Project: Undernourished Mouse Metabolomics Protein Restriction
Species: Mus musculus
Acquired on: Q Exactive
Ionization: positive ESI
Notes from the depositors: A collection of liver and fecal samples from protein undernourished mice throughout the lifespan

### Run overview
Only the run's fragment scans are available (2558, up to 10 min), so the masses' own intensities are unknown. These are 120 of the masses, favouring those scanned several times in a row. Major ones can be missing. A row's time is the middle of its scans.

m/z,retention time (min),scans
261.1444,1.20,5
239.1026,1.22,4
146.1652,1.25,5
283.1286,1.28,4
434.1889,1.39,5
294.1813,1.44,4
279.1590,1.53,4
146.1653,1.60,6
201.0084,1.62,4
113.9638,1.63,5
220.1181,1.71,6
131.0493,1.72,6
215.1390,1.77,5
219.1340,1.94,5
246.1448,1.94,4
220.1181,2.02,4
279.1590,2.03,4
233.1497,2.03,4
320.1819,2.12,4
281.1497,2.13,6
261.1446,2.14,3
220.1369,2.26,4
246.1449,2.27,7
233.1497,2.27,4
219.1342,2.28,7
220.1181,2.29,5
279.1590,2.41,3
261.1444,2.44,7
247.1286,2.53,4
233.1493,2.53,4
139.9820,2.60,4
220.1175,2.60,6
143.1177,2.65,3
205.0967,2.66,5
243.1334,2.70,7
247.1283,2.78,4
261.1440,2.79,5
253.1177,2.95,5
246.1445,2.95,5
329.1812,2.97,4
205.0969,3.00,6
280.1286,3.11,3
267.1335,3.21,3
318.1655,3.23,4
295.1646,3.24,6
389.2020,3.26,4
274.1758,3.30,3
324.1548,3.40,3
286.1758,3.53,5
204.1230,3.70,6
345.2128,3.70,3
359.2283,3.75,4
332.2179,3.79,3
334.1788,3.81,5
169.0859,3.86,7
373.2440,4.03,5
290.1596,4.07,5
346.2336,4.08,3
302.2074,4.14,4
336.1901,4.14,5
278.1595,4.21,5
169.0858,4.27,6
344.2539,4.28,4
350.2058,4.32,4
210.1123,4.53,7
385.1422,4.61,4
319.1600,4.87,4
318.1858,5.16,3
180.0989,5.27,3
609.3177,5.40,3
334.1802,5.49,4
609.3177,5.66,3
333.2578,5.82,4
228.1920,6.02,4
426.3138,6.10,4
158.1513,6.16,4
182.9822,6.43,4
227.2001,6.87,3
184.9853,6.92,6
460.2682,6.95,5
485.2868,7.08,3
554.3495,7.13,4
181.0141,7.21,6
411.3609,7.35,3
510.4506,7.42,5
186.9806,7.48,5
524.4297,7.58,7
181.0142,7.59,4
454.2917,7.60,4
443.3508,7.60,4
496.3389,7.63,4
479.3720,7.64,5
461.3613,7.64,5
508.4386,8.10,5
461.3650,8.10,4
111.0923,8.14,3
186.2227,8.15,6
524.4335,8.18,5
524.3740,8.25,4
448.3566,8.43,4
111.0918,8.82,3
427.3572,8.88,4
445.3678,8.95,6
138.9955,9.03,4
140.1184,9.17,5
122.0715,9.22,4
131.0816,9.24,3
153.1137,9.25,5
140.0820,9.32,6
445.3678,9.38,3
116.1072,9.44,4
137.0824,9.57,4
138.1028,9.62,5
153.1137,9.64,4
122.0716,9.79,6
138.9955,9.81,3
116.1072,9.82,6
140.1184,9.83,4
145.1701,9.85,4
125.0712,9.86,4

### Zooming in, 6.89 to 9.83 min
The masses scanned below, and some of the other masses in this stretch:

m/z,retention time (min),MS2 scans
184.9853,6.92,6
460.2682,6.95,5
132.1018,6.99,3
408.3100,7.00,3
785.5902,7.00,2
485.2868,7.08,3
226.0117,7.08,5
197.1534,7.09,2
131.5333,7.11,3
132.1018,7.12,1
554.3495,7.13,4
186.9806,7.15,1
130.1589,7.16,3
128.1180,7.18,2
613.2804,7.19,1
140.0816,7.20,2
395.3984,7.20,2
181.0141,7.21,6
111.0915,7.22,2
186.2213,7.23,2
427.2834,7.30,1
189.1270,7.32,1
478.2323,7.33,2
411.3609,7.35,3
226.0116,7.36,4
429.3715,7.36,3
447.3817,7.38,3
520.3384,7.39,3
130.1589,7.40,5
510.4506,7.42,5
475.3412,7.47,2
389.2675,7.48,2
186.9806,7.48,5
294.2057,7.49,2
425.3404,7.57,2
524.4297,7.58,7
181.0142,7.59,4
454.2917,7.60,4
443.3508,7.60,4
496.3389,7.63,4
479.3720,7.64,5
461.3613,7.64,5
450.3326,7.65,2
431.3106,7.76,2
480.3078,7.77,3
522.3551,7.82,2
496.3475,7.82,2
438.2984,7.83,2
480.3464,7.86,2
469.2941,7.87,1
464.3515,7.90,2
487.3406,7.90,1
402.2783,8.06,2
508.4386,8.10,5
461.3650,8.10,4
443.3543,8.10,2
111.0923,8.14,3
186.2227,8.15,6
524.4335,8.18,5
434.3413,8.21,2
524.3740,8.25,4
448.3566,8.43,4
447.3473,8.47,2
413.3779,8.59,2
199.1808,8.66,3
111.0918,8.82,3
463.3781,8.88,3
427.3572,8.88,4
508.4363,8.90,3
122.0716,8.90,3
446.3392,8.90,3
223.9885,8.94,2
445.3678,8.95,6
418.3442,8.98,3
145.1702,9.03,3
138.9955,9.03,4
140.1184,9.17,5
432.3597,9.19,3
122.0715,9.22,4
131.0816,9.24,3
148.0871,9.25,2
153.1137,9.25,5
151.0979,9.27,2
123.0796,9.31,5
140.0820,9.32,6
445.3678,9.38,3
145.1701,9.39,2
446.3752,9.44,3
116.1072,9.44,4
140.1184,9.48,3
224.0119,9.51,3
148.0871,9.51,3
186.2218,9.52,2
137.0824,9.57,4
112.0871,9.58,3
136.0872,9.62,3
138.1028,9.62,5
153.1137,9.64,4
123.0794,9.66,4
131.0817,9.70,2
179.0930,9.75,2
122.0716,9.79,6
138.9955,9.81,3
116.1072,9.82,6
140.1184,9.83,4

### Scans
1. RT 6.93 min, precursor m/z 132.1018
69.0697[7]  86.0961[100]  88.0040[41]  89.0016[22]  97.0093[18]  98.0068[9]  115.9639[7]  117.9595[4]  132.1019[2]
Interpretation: C6H14NO2+; most likely C6H13NO2 as [M+H]+. No structure assigned. Likely class: Carboxylic acids and derivatives.
Fragment ions: 69.0697 = C5H9+ (loss of CH5NO2); 86.0961 = C5H12N+ (loss of CH2O2); 132.1019 = C6H14NO2+ (precursor)
Structure candidates for C6H13NO2 [M+H]+, most likely first: Leucine, CC(C)CC(N)C(=O)O, p=0.13; Isoleucine, CCC(C)C(N)C(=O)O, p=0.06; Norleucine, CCCCC(N)C(=O)O, p=0.04; none of these, p=0.77

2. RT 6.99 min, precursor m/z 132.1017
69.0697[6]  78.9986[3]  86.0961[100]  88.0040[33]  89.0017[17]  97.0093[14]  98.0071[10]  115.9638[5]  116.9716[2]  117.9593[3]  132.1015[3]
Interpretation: C6H14NO2+; most likely C6H13NO2 as [M+H]+. No structure assigned. Likely class: Carboxylic acids and derivatives.
Fragment ions: 69.0697 = C5H9+ (loss of CH5NO2); 86.0961 = C5H12N+ (loss of CH2O2); 132.1015 = C6H14NO2+ (precursor)
Structure candidates for C6H13NO2 [M+H]+, most likely first: Leucine, CC(C)CC(N)C(=O)O, p=0.13; Isoleucine, CCC(C)C(N)C(=O)O, p=0.06; Norleucine, CCCCC(N)C(=O)O, p=0.04; none of these, p=0.77

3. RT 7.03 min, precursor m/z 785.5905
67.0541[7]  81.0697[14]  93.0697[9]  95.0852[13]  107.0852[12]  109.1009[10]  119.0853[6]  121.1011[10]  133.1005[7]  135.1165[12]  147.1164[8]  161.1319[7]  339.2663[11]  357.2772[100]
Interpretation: Composition C48H81O8+; not identified further.
Fragment ions: 67.0541 = C5H7+; 81.0697 = C6H9+; 93.0697 = C7H9+; 95.0852 = C7H11+; 107.0852 = C8H11+; 109.1009 = C8H13+; 119.0853 = C9H11+; 121.1011 = C9H13+; 133.1005 = C10H13+; 135.1165 = C10H15+; 147.1164 = C11H15+; 161.1319 = C12H17+; 339.2663 = C24H35O+; 357.2772 = C24H37O2+

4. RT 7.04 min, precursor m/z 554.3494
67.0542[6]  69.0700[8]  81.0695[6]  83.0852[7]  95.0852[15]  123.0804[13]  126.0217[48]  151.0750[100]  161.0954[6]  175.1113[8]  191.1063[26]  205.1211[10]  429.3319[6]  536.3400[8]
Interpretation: C30H52NO6S+; most likely C30H51NO6S as [M+H]+. No structure assigned.
Fragment ions: 67.0542 = C5H7+; 69.0700 = C5H9+; 81.0695 = C6H9+; 83.0852 = C6H11+; 95.0852 = C7H11+; 123.0804 = C8H11O+; 126.0217 = C2H8NO3S+; 151.0750 = C9H11O2+; 161.0954 = C11H13O+; 175.1113 = C12H15O+; 191.1063 = C12H15O2+; 205.1211 = C13H17O2+; 536.3400 = C30H50NO5S+ (loss of H2O)
Structure candidates for C30H51NO6S [M+H]+, most likely first: Cc1c(O)cc2c(c1C)OC(C)(CCCC(C)CCCC(C)CCCC(C)C(=O)NCCS(=O)(=O)O)CC2 (in silico), p=0.20; none of these, p=0.80

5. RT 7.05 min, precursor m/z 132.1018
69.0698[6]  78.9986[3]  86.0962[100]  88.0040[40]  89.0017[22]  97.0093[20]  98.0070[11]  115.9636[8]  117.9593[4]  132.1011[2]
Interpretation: C6H14NO2+; most likely C6H13NO2 as [M+H]+. No structure assigned. Likely class: Carboxylic acids and derivatives.
Fragment ions: 69.0698 = C5H9+ (loss of CH5NO2); 86.0962 = C5H12N+ (loss of CH2O2); 132.1011 = C6H14NO2+ (precursor)
Structure candidates for C6H13NO2 [M+H]+, most likely first: Leucine, CC(C)CC(N)C(=O)O, p=0.13; Isoleucine, CCC(C)C(N)C(=O)O, p=0.06; Norleucine, CCCCC(N)C(=O)O, p=0.04; none of these, p=0.77

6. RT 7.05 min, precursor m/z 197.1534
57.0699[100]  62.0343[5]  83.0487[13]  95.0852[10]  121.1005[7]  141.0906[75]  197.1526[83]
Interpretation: C12H21O2+; most likely C12H20O2 as [M+H]+. No structure assigned.
Fragment ions: 57.0699 = C4H9+; 83.0487 = C5H7O+; 95.0852 = C7H11+; 121.1005 = C9H13+ (loss of C3H8O2); 141.0906 = C8H13O2+ (loss of C4H8); 197.1526 = C12H21O2+ (precursor)
Structure candidates for C12H20O2 [M+H]+, most likely first: 2-tert-butyl-5,5-dimethylcyclohexane-1,3-dione, CC1(C)CC(=O)C(C(C)(C)C)C(=O)C1, p=0.44; 5,5-dimethyl-3-(2-methylpropoxy)cyclohex-2-en-1-one, CC(C)COC1=CC(=O)CC(C)(C)C1, p=0.06; none of these, p=0.50

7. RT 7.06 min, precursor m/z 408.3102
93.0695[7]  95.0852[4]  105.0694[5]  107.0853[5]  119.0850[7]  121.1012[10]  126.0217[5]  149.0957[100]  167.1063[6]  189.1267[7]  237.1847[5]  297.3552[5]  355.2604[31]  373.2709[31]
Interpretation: C24H42NO4+; most likely C24H38O4 as [M+NH4]+. No structure assigned.
Fragment ions: 93.0695 = C7H9+; 95.0852 = C7H11+; 105.0694 = C8H9+; 107.0853 = C8H11+; 119.0850 = C9H11+; 121.1012 = C9H13+; 149.0957 = C10H13O+; 167.1063 = C10H15O2+; 189.1267 = C13H17O+; 237.1847 = C15H25O2+; 355.2604 = C24H35O2+ (loss of 2 H2O + NH3); 373.2709 = C24H37O3+ (loss of H2O + NH3)

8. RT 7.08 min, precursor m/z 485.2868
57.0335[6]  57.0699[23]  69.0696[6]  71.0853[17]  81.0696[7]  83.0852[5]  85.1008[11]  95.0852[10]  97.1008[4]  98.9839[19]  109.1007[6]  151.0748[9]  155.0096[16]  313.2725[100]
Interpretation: Tentatively the lipid LPG 16:0 (C22H45O9P, [M+H]+). This scan alone may not settle the call.
Fragment ions: 57.0335 = C3H5O+; 57.0699 = C4H9+; 69.0696 = C5H9+; 71.0853 = C5H11+; 81.0696 = C6H9+; 83.0852 = C6H11+; 85.1008 = C6H13+; 95.0852 = C7H11+; 97.1008 = C7H13+; 98.9839 = H4O4P+; 109.1007 = C8H13+; 151.0748 = C9H11O2+; 155.0096 = C3H8O5P+; 313.2725 = C19H37O3+

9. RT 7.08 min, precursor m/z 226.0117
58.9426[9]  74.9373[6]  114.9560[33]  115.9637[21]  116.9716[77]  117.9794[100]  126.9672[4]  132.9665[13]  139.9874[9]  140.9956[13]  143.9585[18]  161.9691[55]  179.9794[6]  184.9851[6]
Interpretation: Reads as inorganic or metal-containing ion.

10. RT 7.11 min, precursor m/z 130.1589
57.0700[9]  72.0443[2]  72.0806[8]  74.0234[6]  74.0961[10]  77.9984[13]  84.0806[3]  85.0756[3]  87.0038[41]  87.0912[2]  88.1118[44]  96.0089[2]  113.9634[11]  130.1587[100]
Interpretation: Composition C8H20N+; not identified further. Likely class: Organonitrogen compounds. Possibly formed in the source.
Fragment ions: 57.0700 = C4H9+ (loss of C4H11N); 72.0806 = C4H10N+ (loss of C4H10); 74.0961 = C4H12N+ (loss of C4H8); 88.1118 = C5H14N+ (loss of C3H6); 130.1587 = C8H20N+ (precursor)

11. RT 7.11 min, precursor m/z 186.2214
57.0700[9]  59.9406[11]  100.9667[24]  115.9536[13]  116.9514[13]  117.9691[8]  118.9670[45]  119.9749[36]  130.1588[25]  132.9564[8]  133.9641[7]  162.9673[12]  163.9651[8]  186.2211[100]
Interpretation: Composition C12H28N+; not identified further. Much of the strong signal is not assigned to this ion.

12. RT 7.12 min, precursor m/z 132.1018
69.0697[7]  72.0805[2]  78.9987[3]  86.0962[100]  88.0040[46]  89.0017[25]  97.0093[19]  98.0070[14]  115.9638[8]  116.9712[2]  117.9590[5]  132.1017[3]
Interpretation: C6H14NO2+; most likely C6H13NO2 as [M+H]+. No structure assigned. Much of the strong signal is not assigned to this ion.

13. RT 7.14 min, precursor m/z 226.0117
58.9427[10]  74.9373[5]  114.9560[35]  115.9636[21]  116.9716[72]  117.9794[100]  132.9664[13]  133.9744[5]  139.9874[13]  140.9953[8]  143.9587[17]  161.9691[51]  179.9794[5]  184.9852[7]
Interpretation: Reads as inorganic or metal-containing ion.

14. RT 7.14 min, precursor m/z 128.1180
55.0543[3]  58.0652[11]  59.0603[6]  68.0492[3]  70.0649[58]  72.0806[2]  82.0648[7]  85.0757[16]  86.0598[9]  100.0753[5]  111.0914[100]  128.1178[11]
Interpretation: C6H14N3+; most likely C6H13N3 as [M+H]+. No structure assigned.
Fragment ions: 58.0652 = C3H8N+ (loss of C3H6N2); 59.0603 = C2H7N2+ (loss of C4H7N); 70.0649 = C4H8N+ (loss of C2H6N2); 82.0648 = C5H8N+ (loss of CH6N2); 85.0757 = C4H9N2+ (loss of C2H5N); 111.0914 = C6H11N2+ (loss of NH3); 128.1178 = C6H14N3+ (precursor)
Structure candidates for C6H13N3 [M+H]+, most likely first: 2-(2-methyl-4,5-dihydroimidazol-1-yl)ethanamine, CC1=NCCN1CCN, p=0.23; (2-methyl-1,4,5,6-tetrahydropyrimidin-6-yl)methanamine, CC1=NCCC(CN)N1, p=0.06; 2,6-dimethyl-1,4,5,6-tetrahydropyrimidin-4-amine, CC1=NC(N)CC(C)N1, p=0.04; none of these, p=0.67

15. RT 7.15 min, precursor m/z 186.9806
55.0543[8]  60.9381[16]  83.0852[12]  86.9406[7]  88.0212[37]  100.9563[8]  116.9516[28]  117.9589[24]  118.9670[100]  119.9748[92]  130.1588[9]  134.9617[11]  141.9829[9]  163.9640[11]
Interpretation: Reads as inorganic or metal-containing ion.

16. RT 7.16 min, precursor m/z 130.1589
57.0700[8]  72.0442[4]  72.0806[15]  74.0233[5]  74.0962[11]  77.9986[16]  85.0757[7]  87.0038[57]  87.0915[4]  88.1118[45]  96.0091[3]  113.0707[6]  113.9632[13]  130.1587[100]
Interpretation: Composition C8H20N+; not identified further. Possibly formed in the source.

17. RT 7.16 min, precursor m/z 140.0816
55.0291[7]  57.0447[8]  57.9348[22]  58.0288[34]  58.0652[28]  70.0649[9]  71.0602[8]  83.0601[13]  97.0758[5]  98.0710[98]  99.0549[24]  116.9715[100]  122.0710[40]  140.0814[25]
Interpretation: C6H10N3O+; most likely C6H9N3O as [M+H]+. No structure assigned.
Fragment ions: 55.0291 = C2H3N2+ (loss of C4H7NO); 57.0447 = C2H5N2+ (loss of C4H5NO); 58.0288 = C2H4NO+ (loss of C4H6N2); 58.0652 = C3H8N+ (loss of C3H2N2O); 70.0649 = C4H8N+ (loss of C2H2N2O); 71.0602 = C3H7N2+ (loss of C3H3NO); 83.0601 = C4H7N2+ (loss of C2H3NO); 97.0758 = C5H9N2+ (loss of HNCO); 98.0710 = C4H8N3+ (loss of C2H2O); 99.0549 = C4H7N2O+ (loss of C2H3N); 122.0710 = C6H8N3+ (loss of H2O); 140.0814 = C6H10N3O+ (precursor)

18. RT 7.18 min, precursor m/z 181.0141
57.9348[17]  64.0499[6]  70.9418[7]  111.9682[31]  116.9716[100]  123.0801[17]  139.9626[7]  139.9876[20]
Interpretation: Reads as inorganic or metal-containing ion.

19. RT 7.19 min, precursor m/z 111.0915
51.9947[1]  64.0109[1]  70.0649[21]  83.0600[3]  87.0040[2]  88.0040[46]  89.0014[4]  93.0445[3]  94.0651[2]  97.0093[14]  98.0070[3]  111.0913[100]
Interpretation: Best ion formula, uncertain: C6H11N2+. This scan alone may not settle the call.

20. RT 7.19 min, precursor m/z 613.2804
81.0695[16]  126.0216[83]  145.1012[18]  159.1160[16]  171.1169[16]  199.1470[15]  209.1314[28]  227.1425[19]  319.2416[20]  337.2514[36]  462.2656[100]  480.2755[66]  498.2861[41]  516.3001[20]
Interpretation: [M+NH4]+ of C26H45NO10S2; a weak lead is 3-Sulfocholyltaurine, CC(CCC(=O)NCCS(=O)(=O)O)C1CCC2C3C(O)CC4CC(OS(=O)(=O)O)CCC4(C)C3CC(O)C12C or something close to it. Likely class: Steroids and steroid derivatives.
Fragment ions: 81.0695 = C6H9+; 126.0216 = C2H8NO3S+; 145.1012 = C11H13+; 159.1160 = C12H15+; 171.1169 = C13H15+; 199.1470 = C15H19+; 227.1425 = C16H19O+; 516.3001 = C26H46NO7S+ (loss of H3NO3S)
Structure candidates for C26H45NO10S2 [M+NH4]+, most likely first: 3-Sulfocholyltaurine, CC(CCC(=O)NCCS(=O)(=O)O)C1CCC2C3C(O)CC4CC(OS(=O)(=O)O)CCC4(C)C3CC(O)C12C, p=0.26; CC(CCC(=O)NCCS(=O)(=O)O)C1CCC2C3C(OS(=O)(=O)O)CC4CC(O)CCC4(C)C3CC(O)C12C, p=0.16; none of these, p=0.58

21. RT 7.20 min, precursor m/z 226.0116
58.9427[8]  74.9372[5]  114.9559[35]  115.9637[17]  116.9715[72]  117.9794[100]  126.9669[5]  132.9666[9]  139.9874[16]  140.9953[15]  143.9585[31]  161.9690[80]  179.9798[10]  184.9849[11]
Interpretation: Reads as inorganic or metal-containing ion.

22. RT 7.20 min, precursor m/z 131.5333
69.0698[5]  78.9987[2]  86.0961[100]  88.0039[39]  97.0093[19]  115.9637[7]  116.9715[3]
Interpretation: No confident match or formula.

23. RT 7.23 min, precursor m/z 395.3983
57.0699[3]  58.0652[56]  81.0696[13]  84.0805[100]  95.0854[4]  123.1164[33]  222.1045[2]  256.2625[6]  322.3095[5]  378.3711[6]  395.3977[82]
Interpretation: [M+H]+ of C25H50N2O; probably N-(2,2,6,6-tetramethylpiperidin-4-yl)hexadecanamide, CCCCCCCCCCCCCCCC(=O)NC1CC(C)(C)NC(C)(C)C1 or a near isomer.
Fragment ions: 58.0652 = C3H8N+; 81.0696 = C6H9+; 84.0805 = C5H10N+; 95.0854 = C7H11+; 123.1164 = C9H15+; 256.2625 = C16H34NO+; 322.3095 = C21H40NO+ (loss of C4H11N); 378.3711 = C25H48NO+ (loss of NH3); 395.3977 = C25H51N2O+ (precursor)

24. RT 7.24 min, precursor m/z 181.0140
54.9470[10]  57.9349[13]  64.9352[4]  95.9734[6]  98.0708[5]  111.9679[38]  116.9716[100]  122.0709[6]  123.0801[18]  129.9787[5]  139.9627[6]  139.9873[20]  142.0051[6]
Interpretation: Reads as inorganic or metal-containing ion.

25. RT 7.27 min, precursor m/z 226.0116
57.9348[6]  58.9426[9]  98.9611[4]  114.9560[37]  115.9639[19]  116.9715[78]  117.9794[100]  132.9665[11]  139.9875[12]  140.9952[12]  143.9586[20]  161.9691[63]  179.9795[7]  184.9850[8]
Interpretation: Reads as inorganic or metal-containing ion.

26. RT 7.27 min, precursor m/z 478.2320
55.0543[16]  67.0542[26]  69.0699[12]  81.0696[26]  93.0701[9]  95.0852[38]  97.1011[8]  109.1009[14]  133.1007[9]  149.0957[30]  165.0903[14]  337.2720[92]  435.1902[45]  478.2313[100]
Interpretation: Best ion formula, uncertain: C19H36N5O7S+. This spectrum alone may not be enough to confirm it.
Fragment ions: 55.0543 = C4H7+; 67.0542 = C5H7+; 69.0699 = C5H9+; 81.0696 = C6H9+; 93.0701 = C7H9+; 95.0852 = C7H11+; 97.1011 = C7H13+; 109.1009 = C8H13+; 133.1007 = C10H13+; 149.0957 = C10H13O+; 165.0903 = C10H13O2+; 435.1902 = C17H31N4O7S+ (loss of C2H5N); 478.2313 = C19H36N5O7S+ (precursor)

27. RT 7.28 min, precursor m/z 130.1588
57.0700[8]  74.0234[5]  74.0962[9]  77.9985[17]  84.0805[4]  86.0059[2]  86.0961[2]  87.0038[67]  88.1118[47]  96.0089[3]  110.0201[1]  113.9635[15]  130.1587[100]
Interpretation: Composition C8H20N+; not identified further. Possibly formed in the source.

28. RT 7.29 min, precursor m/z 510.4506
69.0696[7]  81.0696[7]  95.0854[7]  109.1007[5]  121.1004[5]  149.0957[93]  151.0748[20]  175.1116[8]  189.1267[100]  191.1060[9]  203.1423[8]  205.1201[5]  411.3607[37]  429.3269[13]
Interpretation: Candidate ion formulas, none certain: C31H60NO4+, score 0.73. Assuming C31H60NO4+: assigned product ions: 411.3607 C29H47O+, 203.1423 C14H19O+, 191.1060 C12H15O2+, 189.1267 C13H17O+, 175.1116 C12H15O+, 151.0748 C9H11O2+, 149.0957 C10H13O+, 121.1004 C9H13+, 109.1007 C8H13+, 95.0854 C7H11+, 81.0696 C6H9+, 69.0696 C5H9+.

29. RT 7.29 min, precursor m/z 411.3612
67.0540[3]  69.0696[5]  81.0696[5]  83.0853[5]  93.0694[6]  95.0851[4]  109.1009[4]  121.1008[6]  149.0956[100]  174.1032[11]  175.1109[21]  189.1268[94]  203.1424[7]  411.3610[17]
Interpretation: [M+H]+ of C29H46O; a weak lead is CC(C)=CCCC(C)CCCC(C)=CCCC1(C)CCc2cc(C)c(C)c(C)c2O1 or something close to it. Likely class: Prenol lipids.
Fragment ions: 69.0696 = C5H9+; 81.0696 = C6H9+; 83.0853 = C6H11+; 93.0694 = C7H9+; 95.0851 = C7H11+; 121.1008 = C9H13+; 149.0956 = C10H13O+; 174.1032 = C12H14O+•; 175.1109 = C12H15O+; 189.1268 = C13H17O+; 203.1424 = C14H19O+; 411.3610 = C29H47O+ (precursor)
Structure candidates, most likely first: CC(C)=CCCC(C)CCCC(C)=CCCC1(C)CCc2cc(C)c(C)c(C)c2O1 as [M+H]+, p=0.09; CC(C)=CCCC(C)CCCC(C)CCCC1(C)CCc2c(C)c(O)c(C)c(C)c2O1 as [M+H-H2O]+, p=0.06; CC(C)=CCCC(C)CCCC(C)=CCCC1(C)CCc2c(C)cc(C)c(C)c2O1 as [M+H]+ (in silico), p=0.03; none of these, p=0.82

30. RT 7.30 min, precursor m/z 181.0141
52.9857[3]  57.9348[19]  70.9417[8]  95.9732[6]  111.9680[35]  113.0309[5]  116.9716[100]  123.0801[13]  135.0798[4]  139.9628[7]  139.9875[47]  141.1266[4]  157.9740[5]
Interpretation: Reads as inorganic or metal-containing ion.

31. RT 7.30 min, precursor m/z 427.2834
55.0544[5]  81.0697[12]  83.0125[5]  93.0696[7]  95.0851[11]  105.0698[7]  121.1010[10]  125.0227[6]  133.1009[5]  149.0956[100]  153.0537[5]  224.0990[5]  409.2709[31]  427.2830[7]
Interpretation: Best ion formula, uncertain: C27H39O4+. This scan alone may not settle the call.
Fragment ions: 55.0544 = C4H7+; 81.0697 = C6H9+; 83.0125 = C4H3O2+; 93.0696 = C7H9+; 95.0851 = C7H11+; 105.0698 = C8H9+; 121.1010 = C9H13+; 125.0227 = C6H5O3+; 133.1009 = C10H13+; 149.0956 = C10H13O+; 153.0537 = C8H9O3+; 409.2709 = C27H37O3+ (loss of H2O); 427.2830 = C27H39O4+ (precursor)

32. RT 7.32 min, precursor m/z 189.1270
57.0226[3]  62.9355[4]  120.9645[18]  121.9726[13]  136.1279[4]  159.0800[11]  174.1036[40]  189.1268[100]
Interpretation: C13H17O+; most likely C13H16O as [M+H]+. No structure assigned.
Fragment ions: 159.0800 = C11H11O+ (loss of C2H6); 174.1036 = C12H14O+•; 189.1268 = C13H17O+ (precursor)
Structure candidates for C13H16O [M+H]+, most likely first: 4,4,5,8-tetramethylchromene, Cc1ccc(C)c2c1OC=CC2(C)C, p=0.22; 4-ethylidene-1-methylspiro[4.5]deca-1,9-dien-3-one, CC=C1C(=O)C=C(C)C12C=CCCC2, p=0.11; 2,2,6,7-tetramethylchromene, Cc1cc2c(cc1C)OC(C)(C)C=C2, p=0.07; none of these, p=0.60

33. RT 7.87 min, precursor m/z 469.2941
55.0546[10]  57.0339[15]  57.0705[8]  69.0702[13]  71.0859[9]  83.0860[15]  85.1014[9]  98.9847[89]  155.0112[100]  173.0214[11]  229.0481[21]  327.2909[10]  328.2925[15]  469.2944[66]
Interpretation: Composition C22H46O8P+; not identified further.

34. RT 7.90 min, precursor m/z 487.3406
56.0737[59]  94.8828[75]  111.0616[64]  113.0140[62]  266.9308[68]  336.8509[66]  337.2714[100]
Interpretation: Best ion formula, uncertain: C28H48NaO5+. This ion alone may not settle the call.

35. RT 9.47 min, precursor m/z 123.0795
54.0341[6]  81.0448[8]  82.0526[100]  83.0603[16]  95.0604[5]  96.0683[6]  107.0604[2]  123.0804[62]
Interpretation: Best ion formula, uncertain: C8H11O+. This scan alone may not settle the call. Much of the strong signal is not assigned to this ion.

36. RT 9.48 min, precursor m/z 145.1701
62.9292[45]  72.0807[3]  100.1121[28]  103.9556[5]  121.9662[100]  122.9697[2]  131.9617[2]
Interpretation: C8H21N2+; most likely C8H20N2 as [M+H]+. No structure assigned. Much of the strong signal is not assigned to this ion.

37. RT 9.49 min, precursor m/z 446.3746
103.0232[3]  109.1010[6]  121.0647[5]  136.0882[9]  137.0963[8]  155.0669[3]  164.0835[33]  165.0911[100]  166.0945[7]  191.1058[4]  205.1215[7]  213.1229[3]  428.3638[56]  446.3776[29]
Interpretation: Neutral losses: H2O to 428.3638. Candidate ion formulas, none certain: C27H48N3O2+, score 0.87. If right, neutral C27H47N3O2, [M+H]+. Assuming C27H48N3O2+: fragments: 428.3638 C27H46N3O+, 205.1215 C13H17O2+, 191.1058 C12H15O2+, 165.0911 C10H13O2+, 137.0963 C9H13O+, 121.0647 C8H9O+, 109.1010 C8H13+.

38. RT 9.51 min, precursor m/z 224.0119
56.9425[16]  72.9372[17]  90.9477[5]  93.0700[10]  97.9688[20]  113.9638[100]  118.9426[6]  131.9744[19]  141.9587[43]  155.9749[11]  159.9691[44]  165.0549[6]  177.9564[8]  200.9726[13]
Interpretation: Reads as inorganic or metal-containing ion.

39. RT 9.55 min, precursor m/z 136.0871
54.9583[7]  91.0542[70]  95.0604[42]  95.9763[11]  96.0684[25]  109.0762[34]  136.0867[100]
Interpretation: Composition C7H10N3+; not identified further.
Fragment ions: 95.0604 = C5H7N2+ (loss of C2H3N); 109.0762 = C6H9N2+ (loss of HCN); 136.0867 = C7H10N3+ (precursor)

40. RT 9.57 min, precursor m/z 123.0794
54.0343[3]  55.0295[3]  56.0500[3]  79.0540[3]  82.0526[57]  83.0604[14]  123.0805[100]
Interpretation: Best ion formula, uncertain: C8H11O+. This scan alone may not settle the call.

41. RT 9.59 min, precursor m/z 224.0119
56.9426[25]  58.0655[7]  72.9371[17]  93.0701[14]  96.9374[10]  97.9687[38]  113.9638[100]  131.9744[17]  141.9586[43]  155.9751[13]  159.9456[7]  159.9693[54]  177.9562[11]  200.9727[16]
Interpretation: Reads as inorganic or metal-containing ion.

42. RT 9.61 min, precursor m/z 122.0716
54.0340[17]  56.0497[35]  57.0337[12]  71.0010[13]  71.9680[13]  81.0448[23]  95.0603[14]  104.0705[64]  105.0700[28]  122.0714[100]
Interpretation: Best ion formula, uncertain: C6H8N3+.

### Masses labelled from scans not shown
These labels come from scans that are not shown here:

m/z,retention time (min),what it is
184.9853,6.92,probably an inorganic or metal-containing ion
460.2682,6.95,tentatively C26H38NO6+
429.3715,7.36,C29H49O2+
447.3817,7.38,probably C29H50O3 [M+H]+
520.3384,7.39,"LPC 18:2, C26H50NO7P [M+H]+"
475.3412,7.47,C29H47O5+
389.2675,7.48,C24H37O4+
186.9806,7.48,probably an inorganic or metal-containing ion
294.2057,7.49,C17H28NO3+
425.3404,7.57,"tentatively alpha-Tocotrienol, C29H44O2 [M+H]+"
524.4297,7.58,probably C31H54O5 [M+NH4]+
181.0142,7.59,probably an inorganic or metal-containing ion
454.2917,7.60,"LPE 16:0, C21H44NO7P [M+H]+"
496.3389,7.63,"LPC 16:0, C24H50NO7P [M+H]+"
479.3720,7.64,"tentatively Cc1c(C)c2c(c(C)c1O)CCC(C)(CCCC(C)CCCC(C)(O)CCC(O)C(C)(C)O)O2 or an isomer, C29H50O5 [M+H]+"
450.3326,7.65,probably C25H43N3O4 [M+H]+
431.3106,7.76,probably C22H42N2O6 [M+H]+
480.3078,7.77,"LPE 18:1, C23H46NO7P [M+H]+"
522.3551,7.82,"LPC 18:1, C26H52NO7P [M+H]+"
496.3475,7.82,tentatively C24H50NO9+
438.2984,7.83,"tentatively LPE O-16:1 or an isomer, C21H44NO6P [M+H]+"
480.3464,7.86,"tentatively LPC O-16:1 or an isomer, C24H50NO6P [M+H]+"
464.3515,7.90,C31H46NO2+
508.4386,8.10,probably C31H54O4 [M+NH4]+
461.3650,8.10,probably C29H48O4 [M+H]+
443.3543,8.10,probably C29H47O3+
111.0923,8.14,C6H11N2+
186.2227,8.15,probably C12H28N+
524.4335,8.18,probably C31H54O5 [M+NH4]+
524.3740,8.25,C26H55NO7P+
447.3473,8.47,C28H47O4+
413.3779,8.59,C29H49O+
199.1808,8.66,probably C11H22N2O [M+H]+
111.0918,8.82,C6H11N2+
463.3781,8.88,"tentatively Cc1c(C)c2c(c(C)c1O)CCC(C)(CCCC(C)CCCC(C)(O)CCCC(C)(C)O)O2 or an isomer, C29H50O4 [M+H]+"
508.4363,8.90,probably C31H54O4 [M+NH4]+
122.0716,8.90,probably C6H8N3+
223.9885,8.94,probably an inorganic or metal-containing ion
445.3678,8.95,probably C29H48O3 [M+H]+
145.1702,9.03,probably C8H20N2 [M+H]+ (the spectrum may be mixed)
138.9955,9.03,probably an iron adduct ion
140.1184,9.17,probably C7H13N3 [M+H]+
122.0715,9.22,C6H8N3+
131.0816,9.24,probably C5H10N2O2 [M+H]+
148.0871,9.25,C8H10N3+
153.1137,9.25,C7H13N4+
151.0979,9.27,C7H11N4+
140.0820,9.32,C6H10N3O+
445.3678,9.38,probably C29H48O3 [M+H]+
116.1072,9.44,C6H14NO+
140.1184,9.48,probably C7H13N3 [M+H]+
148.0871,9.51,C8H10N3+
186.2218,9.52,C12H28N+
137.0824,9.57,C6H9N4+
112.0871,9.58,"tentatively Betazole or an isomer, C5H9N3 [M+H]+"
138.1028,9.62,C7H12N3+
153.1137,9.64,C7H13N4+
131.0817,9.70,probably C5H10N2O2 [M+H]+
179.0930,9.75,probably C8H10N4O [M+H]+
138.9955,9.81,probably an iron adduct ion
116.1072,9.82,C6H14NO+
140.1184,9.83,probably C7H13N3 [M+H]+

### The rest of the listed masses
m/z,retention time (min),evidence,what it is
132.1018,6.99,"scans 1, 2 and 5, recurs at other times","probably C6H13NO2 [M+H]+ (perhaps background, or a peak's tail)"
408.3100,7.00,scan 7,probably C24H38O4 [M+NH4]+
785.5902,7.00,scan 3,C48H81O8+
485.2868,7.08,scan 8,"tentatively LPG 16:0, C22H45O9P [M+H]+"
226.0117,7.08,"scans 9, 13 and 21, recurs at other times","probably an inorganic or metal-containing ion (perhaps background, or a peak's tail)"
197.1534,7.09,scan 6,probably C12H20O2 [M+H]+
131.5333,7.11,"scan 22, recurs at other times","no label (perhaps background, or a peak's tail)"
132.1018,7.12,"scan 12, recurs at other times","probably C6H13NO2 [M+H]+ (the spectrum may be mixed) (perhaps background, or a peak's tail)"
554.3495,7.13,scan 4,probably C30H51NO6S [M+H]+
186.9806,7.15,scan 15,probably an inorganic or metal-containing ion
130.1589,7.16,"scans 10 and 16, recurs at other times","C8H20N+ (perhaps background, or a peak's tail)"
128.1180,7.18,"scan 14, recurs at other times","probably C6H13N3 [M+H]+ (perhaps background, or a peak's tail)"
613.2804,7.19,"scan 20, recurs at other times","tentatively 3-Sulfocholyltaurine or an isomer, C26H45NO10S2 [M+NH4]+ (perhaps background, or a peak's tail)"
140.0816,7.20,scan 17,probably C6H9N3O [M+H]+
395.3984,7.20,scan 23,"likely N-(2,2,6,6-tetramethylpiperidin-4-yl)hexadecanamide or an isomer, C25H50N2O [M+H]+, usually a lab contaminant"
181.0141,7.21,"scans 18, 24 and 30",probably an inorganic or metal-containing ion
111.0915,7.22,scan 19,tentatively C6H11N2+
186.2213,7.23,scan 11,probably C12H28N+ (the spectrum may be mixed)
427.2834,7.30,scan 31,tentatively C27H39O4+
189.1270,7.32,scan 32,probably C13H16O [M+H]+
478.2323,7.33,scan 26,tentatively C19H36N5O7S+
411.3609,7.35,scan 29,"tentatively CC(C)=CCCC(C)CCCC(C)=CCCC1(C)CCc2cc(C)c(C)c(C)c2O1 or an isomer, C29H46O [M+H]+"
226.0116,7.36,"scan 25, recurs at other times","probably an inorganic or metal-containing ion (perhaps background, or a peak's tail)"
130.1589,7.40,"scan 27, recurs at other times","probably C8H20N+ (perhaps background, or a peak's tail)"
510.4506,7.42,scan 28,no label
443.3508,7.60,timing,probably [M+H-2H2O]+ of the molecule that gives 479.3720 (C29H50O5)
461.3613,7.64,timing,probably [M+H-H2O]+ of the molecule that gives 479.3720 (C29H50O5)
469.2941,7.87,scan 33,probably C22H46O8P+
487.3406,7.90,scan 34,tentatively C28H48NaO5+
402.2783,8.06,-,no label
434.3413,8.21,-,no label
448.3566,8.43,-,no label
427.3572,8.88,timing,probably [M+H-2H2O]+ of the molecule that gives 463.3781 (C29H50O4)
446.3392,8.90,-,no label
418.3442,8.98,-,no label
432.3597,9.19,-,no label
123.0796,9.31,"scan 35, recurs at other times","tentatively C8H11O+ (the spectrum may be mixed) (perhaps background, or a peak's tail)"
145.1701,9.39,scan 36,probably C8H20N2 [M+H]+ (the spectrum may be mixed)
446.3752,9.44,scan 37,no label
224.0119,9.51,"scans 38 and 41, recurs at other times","probably an inorganic or metal-containing ion (perhaps background, or a peak's tail)"
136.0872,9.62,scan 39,C7H10N3+
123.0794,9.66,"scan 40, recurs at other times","tentatively C8H11O+ (perhaps background, or a peak's tail)"
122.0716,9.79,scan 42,tentatively C6H8N3+

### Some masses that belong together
- At 7.64 min, 3 masses probably come from one molecule, tentatively Cc1c(C)c2c(c(C)c1O)CCC(C)(CCCC(C)CCCC(C)(O)CCC(O)C(C)(C)O)O2 or an isomer (C29H50O5): 479.3720 [M+H]+, 461.3613 [M+H-H2O]+ and 443.3508 [M+H-2H2O]+.
- At 8.88 min, 2 masses probably come from one molecule, tentatively Cc1c(C)c2c(c(C)c1O)CCC(C)(CCCC(C)CCCC(C)(O)CCCC(C)(C)O)O2 or an isomer (C29H50O4): 463.3781 [M+H]+ and 427.3572 [M+H-2H2O]+.